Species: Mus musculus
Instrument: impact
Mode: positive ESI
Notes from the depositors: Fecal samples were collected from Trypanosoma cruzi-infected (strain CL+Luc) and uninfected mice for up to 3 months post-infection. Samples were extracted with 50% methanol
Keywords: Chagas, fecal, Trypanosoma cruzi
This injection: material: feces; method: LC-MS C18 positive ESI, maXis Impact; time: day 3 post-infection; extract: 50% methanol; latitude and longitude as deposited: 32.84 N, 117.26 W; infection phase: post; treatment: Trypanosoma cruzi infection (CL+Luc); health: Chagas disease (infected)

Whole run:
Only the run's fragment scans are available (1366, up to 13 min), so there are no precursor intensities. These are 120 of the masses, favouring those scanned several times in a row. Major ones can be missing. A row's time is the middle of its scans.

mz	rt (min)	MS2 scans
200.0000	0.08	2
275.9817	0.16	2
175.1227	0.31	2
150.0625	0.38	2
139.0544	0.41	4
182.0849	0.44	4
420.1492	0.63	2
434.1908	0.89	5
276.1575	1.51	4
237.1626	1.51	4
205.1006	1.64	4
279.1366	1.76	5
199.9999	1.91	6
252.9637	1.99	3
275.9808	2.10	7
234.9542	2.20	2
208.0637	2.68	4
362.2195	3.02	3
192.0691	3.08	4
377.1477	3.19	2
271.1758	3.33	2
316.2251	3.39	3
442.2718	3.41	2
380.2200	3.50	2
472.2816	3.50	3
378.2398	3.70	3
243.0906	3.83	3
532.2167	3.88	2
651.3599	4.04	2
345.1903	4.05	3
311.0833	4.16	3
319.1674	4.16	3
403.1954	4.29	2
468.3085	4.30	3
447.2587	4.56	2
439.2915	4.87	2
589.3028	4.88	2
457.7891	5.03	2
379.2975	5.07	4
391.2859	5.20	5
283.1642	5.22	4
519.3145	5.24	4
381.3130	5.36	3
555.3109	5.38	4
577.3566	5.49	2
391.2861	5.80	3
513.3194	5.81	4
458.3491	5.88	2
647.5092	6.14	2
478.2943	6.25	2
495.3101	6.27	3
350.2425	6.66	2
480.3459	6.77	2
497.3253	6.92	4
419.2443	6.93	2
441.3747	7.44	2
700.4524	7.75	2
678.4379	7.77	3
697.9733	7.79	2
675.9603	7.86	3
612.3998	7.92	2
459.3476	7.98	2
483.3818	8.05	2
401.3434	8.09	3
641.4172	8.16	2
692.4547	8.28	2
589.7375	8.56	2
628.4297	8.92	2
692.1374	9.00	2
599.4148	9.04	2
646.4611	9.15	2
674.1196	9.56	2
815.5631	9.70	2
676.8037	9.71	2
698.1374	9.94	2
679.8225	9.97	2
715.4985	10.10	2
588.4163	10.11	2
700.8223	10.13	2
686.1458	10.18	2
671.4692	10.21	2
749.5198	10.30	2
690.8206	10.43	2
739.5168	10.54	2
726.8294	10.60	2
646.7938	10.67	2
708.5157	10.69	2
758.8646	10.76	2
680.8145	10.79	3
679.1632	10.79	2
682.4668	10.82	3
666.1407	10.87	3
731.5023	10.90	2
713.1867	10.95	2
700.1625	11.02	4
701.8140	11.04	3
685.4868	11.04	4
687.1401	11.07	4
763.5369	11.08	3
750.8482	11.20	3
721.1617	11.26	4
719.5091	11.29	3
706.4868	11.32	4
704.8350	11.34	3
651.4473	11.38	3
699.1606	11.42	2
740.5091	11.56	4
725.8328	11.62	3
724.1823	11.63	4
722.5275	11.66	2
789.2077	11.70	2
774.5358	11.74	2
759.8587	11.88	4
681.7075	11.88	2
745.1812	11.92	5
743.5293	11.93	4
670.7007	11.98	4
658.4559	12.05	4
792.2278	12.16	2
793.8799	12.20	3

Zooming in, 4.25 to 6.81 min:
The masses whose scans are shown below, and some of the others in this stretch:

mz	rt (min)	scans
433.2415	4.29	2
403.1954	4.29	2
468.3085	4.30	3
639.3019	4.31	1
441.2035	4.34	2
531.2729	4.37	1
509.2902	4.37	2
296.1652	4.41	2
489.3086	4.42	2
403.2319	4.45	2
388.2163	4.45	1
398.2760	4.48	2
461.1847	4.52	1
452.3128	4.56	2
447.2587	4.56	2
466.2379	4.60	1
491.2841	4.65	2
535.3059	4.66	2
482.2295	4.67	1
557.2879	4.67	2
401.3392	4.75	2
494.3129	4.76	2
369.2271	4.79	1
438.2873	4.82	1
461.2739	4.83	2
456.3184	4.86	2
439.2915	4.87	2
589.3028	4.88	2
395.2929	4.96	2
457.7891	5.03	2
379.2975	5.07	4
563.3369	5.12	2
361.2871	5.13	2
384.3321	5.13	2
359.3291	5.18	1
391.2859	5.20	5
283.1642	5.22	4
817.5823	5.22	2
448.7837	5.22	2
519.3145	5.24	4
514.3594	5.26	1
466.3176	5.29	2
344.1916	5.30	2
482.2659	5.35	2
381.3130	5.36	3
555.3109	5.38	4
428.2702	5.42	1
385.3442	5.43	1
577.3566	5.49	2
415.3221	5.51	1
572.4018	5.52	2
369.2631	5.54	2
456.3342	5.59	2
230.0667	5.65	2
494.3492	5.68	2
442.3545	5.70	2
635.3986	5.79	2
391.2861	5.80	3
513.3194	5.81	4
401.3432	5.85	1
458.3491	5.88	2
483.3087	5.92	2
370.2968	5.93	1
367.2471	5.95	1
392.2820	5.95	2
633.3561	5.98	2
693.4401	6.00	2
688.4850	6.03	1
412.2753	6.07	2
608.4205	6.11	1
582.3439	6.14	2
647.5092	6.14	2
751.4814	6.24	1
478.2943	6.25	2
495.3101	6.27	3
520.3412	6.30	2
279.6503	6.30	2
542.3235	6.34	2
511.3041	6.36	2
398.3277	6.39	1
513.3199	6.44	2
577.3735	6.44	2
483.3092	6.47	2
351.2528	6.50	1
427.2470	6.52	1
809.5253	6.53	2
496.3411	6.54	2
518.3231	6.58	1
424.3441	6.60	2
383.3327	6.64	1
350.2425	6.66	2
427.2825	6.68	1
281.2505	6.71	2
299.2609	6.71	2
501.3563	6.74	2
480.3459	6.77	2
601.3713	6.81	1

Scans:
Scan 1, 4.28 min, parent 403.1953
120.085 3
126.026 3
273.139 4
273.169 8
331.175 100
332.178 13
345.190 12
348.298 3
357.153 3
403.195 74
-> Likely formula C17H32O9 ([M+Na]+, ion C17H32NaO9+). Likely class: Carboxylic acids and derivatives.
Possible structures for C17H32O9 [M+Na]+ (probability):
C=CCOCCOCCOCCOCCOCCOCCOCC(=O)O (0.21)
C=COCCOCCOCCOCCOCCOCCOCCC(=O)O (0.13)
C=CC(=O)OCCOCCOCCOCCOCCOCCOCCO (0.04)
not listed (0.62)
Fragment ions:
403.195 precursor
345.190 C15H30NaO7+
273.169 C12H26NaO5+

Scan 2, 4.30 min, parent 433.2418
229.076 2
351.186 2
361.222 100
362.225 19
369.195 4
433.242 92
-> Likely formula C19H38O9 ([M+Na]+, ion C19H38NaO9+). Likely class: Carboxylic acids and derivatives.
Possible structures for C19H38O9 [M+Na]+ (probability):
CCCCOCCOCCOCCOCCOCCOCCOCCC(=O)O (0.23)
not listed (0.77)
Fragment ions:
433.242 precursor
361.222 C16H34NaO7+

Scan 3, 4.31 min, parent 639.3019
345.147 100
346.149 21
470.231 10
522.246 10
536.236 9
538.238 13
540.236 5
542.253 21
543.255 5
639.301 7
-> Likely formula C33H42N4O9 ([M+H]+, ion C33H43N4O9+). Likely class: Tetrapyrroles and derivatives. A better scan would help confirm this.
Fragment ions:
639.301 precursor
542.253 C28H36N3O8+
540.236 C28H34N3O8+
538.238 C32H32N3O5+
536.236 C30H34NO8+

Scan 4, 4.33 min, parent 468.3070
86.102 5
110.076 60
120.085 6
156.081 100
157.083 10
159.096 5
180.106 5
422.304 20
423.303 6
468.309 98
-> Likely formula C24H41N3O6 ([M+H]+, ion C24H42N3O6+). A better scan would help confirm this.
Fragment ions:
468.309 precursor
422.304 C23H40N3O4+
156.081 C11H10N+

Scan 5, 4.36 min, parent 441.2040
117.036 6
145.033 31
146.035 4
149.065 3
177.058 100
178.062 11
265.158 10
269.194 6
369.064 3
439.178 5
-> Likely Diferuloyl putrescine, COc1cc(C=CC(=O)NCCCCNC(=O)C=Cc2ccc(O)c(OC)c2)ccc1O (C24H28N2O6, [M+H]+). Likely class: Cinnamic acids and derivatives.
Possible structures for C24H28N2O6 [M+H]+ (probability):
Diferuloyl putrescine, COc1cc(C=CC(=O)NCCCCNC(=O)C=Cc2ccc(O)c(OC)c2)ccc1O (0.81)
not listed (0.19)
Fragment ions:
269.194 C19H25O+
265.158 C14H21N2O3+ (piece *NCCCCNC(=O)C=Cc1ccc(O)c(OC)c1)
117.036 C8H5O+

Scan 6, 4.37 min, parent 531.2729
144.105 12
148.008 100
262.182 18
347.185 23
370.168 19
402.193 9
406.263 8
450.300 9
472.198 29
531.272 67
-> Likely formula C23H44N2O8S ([M+Na]+, ion C23H44N2NaO8S+).
Possible structures for C23H44N2O8S [M+Na]+ (probability):
C[N+](C)(C)CC(CC(=O)[O-])OC(=O)CCCCCCCCCCCCC(=O)NCCS(=O)(=O)O (in silico) (0.20)
not listed (0.80)
Fragment ions:
531.272 precursor
472.198 C20H35NNaO8S+
370.168 C16H29NNaO5S+
148.008 C4H6NO3S+

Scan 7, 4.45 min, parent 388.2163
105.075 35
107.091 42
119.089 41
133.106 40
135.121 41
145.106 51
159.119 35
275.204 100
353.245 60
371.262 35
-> Tentative composition C19H34NO5S+.
Fragment ions:
275.204 C18H27O2+
159.119 C12H15+
145.106 C8H17S+
133.106 C7H17S+
119.089 C6H15S+
105.075 C5H13S+

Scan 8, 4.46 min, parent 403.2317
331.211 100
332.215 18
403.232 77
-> Likely formula C18H36O8 ([M+Na]+, ion C18H36NaO8+).
Fragment ions:
403.232 precursor
331.211 C15H32NaO6+

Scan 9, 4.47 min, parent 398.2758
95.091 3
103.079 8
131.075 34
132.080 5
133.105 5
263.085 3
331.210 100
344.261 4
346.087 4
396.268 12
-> Appears at about the same time as scan 8, and the two masses fit one molecule, C18H36O8, as [M+Na]+ there and [M+NH4]+ here. So this ion is probably C18H40NO8+.

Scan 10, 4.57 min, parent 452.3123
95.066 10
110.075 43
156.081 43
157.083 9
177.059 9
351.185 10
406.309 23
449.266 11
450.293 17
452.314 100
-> Ion formula C24H42N3O5+; adduct and structure open. A better scan would help confirm this.

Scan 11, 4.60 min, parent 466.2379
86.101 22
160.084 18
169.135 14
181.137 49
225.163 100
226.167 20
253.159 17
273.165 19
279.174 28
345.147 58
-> Likely formula C23H35N3O5S ([M+H]+, ion C23H36N3O5S+).
Fragment ions:
345.147 C18H21N2O5+
225.163 C12H21N2O2+
169.135 C9H17N2O+

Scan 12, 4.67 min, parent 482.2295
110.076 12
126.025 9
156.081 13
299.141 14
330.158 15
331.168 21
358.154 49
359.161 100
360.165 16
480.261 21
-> Likely formula C26H31N3O6 ([M+H]+, ion C26H32N3O6+). A better scan would help confirm this.
Fragment ions:
359.161 C19H23N2O5+
331.168 C18H23N2O4+
299.141 C17H19N2O3+
156.081 C11H10N+

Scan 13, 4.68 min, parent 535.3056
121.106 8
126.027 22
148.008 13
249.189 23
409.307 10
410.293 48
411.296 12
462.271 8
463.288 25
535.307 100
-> Tentative composition C25H47N2O8S+.
Possible structures for C25H46N2O8S [M+H]+ (probability):
C[N+](C)(C)CC(CC(=O)[O-])OC(=O)CCCCCCCC=CCCCCCC(=O)NCCS(=O)(=O)O (in silico) (0.22)
not listed (0.78)
Fragment ions:
410.293 C23H40NO5+
148.008 C4H6NO3S+

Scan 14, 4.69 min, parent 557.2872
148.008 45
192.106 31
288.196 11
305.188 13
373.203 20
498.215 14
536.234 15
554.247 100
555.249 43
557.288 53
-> Tentative composition C25H46N2NaO8S+. This ion alone may not settle the call.

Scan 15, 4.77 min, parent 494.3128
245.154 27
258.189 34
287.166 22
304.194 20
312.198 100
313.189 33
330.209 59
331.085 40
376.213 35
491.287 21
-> Tentative composition C27H44NO7+. The call may need more than this one scan.
Fragment ions:
376.213 C21H30NO5+
330.209 C20H28NO3+
304.194 C18H26NO3+
287.166 C18H23O3+
258.189 C17H24NO+
245.154 C16H21O2+

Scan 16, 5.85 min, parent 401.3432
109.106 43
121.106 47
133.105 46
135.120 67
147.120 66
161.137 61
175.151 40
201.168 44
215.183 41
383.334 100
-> Ion formula C27H45O2+; adduct and structure open. Much of the strong signal is not assigned to this ion.

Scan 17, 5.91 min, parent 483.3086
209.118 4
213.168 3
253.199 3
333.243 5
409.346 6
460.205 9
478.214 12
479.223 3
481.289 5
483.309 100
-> No annotation.

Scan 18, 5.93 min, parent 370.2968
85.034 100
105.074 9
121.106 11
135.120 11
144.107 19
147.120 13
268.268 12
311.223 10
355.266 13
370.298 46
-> Ion formula C21H40NO4+; adduct and structure open. Much of the strong signal is not assigned to this ion.

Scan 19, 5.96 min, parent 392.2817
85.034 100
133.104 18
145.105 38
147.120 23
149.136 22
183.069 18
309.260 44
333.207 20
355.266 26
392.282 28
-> Tentative composition C21H39NNaO4+. This ion alone may not settle the call. Much of the strong signal is not assigned to this ion.

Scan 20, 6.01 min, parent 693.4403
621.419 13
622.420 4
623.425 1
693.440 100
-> Likely formula C33H66O13 ([M+Na]+, ion C33H66NaO13+). This ion alone may not settle the call.
Fragment ions:
693.440 precursor
621.419 C30H62NaO11+

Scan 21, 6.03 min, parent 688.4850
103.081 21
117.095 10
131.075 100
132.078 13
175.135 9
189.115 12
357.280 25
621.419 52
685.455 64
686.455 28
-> Comes out with scan 20, and together they fit one molecule, C33H66O13, as [M+Na]+ there and [M+NH4]+ here. The ion is then C33H70NO13+.

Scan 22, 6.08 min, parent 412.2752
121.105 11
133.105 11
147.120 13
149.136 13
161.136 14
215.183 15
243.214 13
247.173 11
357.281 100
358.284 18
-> Unknown.

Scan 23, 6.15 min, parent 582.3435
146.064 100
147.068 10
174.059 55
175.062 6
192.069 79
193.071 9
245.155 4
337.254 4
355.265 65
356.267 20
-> Tentative composition C34H48NO7+. A better scan would help confirm this.

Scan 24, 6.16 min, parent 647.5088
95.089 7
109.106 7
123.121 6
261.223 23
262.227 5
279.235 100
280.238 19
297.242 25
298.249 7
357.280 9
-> Tentative composition C36H71O9+.
Fragment ions:
297.242 C18H33O3+
279.235 C18H31O2+
261.223 C18H29O+

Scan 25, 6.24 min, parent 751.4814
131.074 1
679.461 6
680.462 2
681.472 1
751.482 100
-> Tentative composition C36H72NaO14+. This ion alone may not settle the call.
Fragment ions:
751.482 precursor
679.461 C33H68NaO12+

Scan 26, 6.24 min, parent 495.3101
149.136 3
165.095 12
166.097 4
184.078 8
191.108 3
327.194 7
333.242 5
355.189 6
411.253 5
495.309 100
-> No confident match or formula.

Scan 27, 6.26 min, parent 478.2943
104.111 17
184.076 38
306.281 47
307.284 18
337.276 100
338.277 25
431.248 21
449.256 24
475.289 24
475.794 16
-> Tentative composition C23H45NO7P+. Likely class: Glycerophospholipids.
Fragment ions:
337.276 C21H37O3+
306.281 C20H36NO+

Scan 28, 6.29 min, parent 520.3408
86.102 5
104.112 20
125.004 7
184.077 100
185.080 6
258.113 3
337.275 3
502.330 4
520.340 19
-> Likely formula C26H50NO7P ([M+H]+, ion C26H51NO7P+). Likely class: Glycerophospholipids.

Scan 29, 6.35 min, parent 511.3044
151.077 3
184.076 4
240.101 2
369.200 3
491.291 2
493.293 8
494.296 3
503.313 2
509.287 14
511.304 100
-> Tentative composition C29H44NaO6+. A better scan would help confirm this.

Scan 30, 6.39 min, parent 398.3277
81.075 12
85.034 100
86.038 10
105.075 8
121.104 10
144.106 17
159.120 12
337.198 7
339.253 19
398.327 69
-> Ion formula C23H44NO4+; adduct and structure open. A better scan would help confirm this. Much of the strong signal is not assigned to this ion.

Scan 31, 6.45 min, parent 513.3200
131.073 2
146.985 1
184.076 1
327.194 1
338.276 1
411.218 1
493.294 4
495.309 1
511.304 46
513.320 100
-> Formula candidates: C26H45N2O8+ 0.47.

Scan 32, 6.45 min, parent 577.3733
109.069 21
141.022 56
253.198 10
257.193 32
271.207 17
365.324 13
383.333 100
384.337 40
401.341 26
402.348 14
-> Likely formula C33H52O8 ([M+H]+, ion C33H53O8+). Likely class: Steroids and steroid derivatives.
Fragment ions:
383.333 C27H43O+
365.324 C27H41+
271.207 C19H27O+
257.193 C18H25O+
253.198 C19H25+

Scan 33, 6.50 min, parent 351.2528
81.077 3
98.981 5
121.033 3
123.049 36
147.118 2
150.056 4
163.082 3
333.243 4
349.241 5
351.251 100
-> Ion formula C19H36NaO4+; adduct and structure open. This ion alone may not settle the call.

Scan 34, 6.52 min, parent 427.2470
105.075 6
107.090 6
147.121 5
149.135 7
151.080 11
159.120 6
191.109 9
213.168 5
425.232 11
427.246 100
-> Tentative composition C24H36NaO5+. A better scan would help confirm this.

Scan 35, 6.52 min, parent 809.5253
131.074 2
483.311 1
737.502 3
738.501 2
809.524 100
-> Tentative composition C39H78NaO15+. This ion alone may not settle the call.
Fragment ions:
809.524 precursor
737.502 C36H74NaO13+

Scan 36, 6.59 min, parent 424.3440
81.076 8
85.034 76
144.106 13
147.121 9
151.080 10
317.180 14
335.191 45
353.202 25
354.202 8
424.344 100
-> Tentative composition C25H46NO4+. Much of the strong signal is not assigned to this ion.

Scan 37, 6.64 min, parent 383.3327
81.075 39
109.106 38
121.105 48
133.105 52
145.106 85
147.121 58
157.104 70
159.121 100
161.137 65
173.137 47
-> Ion formula C27H43O+; adduct and structure open. Much of the strong signal is not assigned to this ion.

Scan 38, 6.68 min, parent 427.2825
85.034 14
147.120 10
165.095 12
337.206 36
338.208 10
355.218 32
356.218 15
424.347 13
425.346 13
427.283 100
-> Ion formula C25H40NaO4+; adduct and structure open. This ion alone may not settle the call. Much of the strong signal is not assigned to this ion.

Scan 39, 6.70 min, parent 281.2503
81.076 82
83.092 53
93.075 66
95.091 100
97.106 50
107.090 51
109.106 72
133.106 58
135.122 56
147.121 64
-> Ion formula C18H33O2+; adduct and structure open. Much of the strong signal is not assigned to this ion.

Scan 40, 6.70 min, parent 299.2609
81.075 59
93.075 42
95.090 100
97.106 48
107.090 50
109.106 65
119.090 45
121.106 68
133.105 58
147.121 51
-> Ion formula C18H35O3+; adduct and structure open. A better scan would help confirm this. Much of the strong signal is not assigned to this ion.

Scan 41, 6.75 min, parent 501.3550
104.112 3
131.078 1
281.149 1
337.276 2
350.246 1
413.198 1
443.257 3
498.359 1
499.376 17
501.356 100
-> Tentative composition C29H50NaO5+. This ion alone may not settle the call.

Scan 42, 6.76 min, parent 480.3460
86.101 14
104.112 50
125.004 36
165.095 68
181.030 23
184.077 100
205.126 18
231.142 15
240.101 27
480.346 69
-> Ion formula C24H51NO6P+; adduct and structure open.

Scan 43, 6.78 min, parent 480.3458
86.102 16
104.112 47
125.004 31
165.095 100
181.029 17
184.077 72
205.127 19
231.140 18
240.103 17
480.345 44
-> Ion formula C24H51NO6P+; adduct and structure open.

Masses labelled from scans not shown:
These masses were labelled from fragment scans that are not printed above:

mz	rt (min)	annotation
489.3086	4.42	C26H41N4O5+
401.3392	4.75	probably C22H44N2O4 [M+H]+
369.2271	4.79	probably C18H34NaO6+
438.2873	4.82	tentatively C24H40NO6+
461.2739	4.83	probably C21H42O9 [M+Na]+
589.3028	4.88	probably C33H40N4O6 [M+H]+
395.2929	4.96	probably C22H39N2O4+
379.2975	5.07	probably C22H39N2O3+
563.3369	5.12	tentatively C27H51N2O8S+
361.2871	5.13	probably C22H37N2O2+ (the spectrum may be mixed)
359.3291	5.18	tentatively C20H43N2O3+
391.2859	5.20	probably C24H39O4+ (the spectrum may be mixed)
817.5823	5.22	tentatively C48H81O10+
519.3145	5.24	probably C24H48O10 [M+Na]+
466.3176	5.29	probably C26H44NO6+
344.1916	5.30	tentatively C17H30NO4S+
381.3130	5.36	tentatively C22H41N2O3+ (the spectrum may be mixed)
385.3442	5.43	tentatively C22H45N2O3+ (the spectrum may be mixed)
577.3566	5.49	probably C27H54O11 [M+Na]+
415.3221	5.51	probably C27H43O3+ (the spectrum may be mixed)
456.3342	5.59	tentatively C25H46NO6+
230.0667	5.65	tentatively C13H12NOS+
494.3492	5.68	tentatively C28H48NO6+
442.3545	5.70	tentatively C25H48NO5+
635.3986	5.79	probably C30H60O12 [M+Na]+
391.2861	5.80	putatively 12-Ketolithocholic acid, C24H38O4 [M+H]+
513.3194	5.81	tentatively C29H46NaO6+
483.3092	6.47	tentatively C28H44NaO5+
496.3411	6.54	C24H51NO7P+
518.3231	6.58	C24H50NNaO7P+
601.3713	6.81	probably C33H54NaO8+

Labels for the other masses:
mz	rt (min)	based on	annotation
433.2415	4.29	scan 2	probably C19H38O9 [M+Na]+
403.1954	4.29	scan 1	probably C17H32O9 [M+Na]+
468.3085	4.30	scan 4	probably C24H41N3O6 [M+H]+
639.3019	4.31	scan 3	probably C33H42N4O9 [M+H]+
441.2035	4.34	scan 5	likely Diferuloyl putrescine, C24H28N2O6 [M+H]+
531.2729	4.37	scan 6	probably C23H44N2O8S [M+Na]+
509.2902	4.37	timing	probably [M+H]+ of the molecule that gives 531.2729 (C23H44N2O8S)
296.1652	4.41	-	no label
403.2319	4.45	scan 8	probably C18H36O8 [M+Na]+
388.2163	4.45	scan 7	tentatively C19H34NO5S+
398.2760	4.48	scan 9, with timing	probably [M+NH4]+ of the molecule that gives 403.2319 (C18H36O8)
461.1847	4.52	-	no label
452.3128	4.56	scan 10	probably C24H42N3O5+
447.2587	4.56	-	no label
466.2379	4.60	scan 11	probably C23H35N3O5S [M+H]+
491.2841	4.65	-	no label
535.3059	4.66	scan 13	tentatively C25H47N2O8S+
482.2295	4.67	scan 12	probably C26H31N3O6 [M+H]+
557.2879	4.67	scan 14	tentatively C25H46N2NaO8S+
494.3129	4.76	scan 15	tentatively C27H44NO7+
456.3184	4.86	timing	probably [M+NH4]+ of the molecule that gives 461.2739 (C21H42O9)
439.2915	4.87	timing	probably [M+H]+ of the molecule that gives 461.2739 (C21H42O9)
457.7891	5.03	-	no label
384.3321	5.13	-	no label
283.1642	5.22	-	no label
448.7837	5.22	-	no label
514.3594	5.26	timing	probably [M+NH4]+ of the molecule that gives 519.3145 (C24H48O10)
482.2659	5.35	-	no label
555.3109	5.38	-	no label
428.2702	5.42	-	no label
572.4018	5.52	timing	probably [M+NH4]+ of the molecule that gives 577.3566 (C27H54O11)
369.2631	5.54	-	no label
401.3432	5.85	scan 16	probably C27H45O2+ (the spectrum may be mixed)
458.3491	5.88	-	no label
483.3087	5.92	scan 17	no label
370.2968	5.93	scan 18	probably C21H40NO4+ (the spectrum may be mixed)
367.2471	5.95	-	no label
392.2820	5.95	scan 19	tentatively C21H39NNaO4+ (the spectrum may be mixed)
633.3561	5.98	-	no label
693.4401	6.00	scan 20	probably C33H66O13 [M+Na]+
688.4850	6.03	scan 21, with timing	probably [M+NH4]+ of the molecule that gives 693.4401 (C33H66O13)
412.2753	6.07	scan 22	no label
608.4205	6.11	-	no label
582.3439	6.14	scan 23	tentatively C34H48NO7+
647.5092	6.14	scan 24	tentatively C36H71O9+
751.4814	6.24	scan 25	tentatively C36H72NaO14+
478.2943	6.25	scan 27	tentatively C23H45NO7P+
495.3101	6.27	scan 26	no label
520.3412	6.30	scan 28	probably C26H50NO7P [M+H]+
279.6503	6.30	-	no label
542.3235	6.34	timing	probably [M+Na]+ of the molecule that gives 520.3412 (C26H50NO7P)
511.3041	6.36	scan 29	tentatively C29H44NaO6+
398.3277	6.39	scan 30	probably C23H44NO4+ (the spectrum may be mixed)
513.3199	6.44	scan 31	no label
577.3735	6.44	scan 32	probably C33H52O8 [M+H]+
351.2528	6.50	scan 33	probably C19H36NaO4+
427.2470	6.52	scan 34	tentatively C24H36NaO5+
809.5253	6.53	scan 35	tentatively C39H78NaO15+
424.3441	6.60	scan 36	tentatively C25H46NO4+ (the spectrum may be mixed)
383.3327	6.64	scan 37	probably C27H43O+ (the spectrum may be mixed)
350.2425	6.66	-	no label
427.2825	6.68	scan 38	probably C25H40NaO4+ (the spectrum may be mixed)
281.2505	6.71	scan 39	probably C18H33O2+ (the spectrum may be mixed)
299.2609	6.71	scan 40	probably C18H35O3+ (the spectrum may be mixed)
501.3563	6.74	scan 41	tentatively C29H50NaO5+
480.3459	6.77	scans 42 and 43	probably C24H51NO6P+

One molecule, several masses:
- At 4.37 min, 2 masses probably come from one molecule, C23H44N2O8S: 531.2729 [M+Na]+ and 509.2902 [M+H]+.
- At 4.45 min, 2 masses probably come from one molecule, C18H36O8: 403.2319 [M+Na]+ and 398.2760 [M+NH4]+.
- At 4.83 min, 3 masses probably come from one molecule, C21H42O9: 461.2739 [M+Na]+, 439.2915 [M+H]+ and 456.3184 [M+NH4]+.
- At 5.24 min, 2 masses probably come from one molecule, C24H48O10: 519.3145 [M+Na]+ and 514.3594 [M+NH4]+.
- At 5.49 min, 2 masses probably come from one molecule, C27H54O11: 577.3566 [M+Na]+ and 572.4018 [M+NH4]+.
- At 6.00 min, 2 masses probably come from one molecule, C33H66O13: 693.4401 [M+Na]+ and 688.4850 [M+NH4]+.
- At 6.30 min, 2 masses probably come from one molecule, C26H50NO7P: 520.3412 [M+H]+ and 542.3235 [M+Na]+.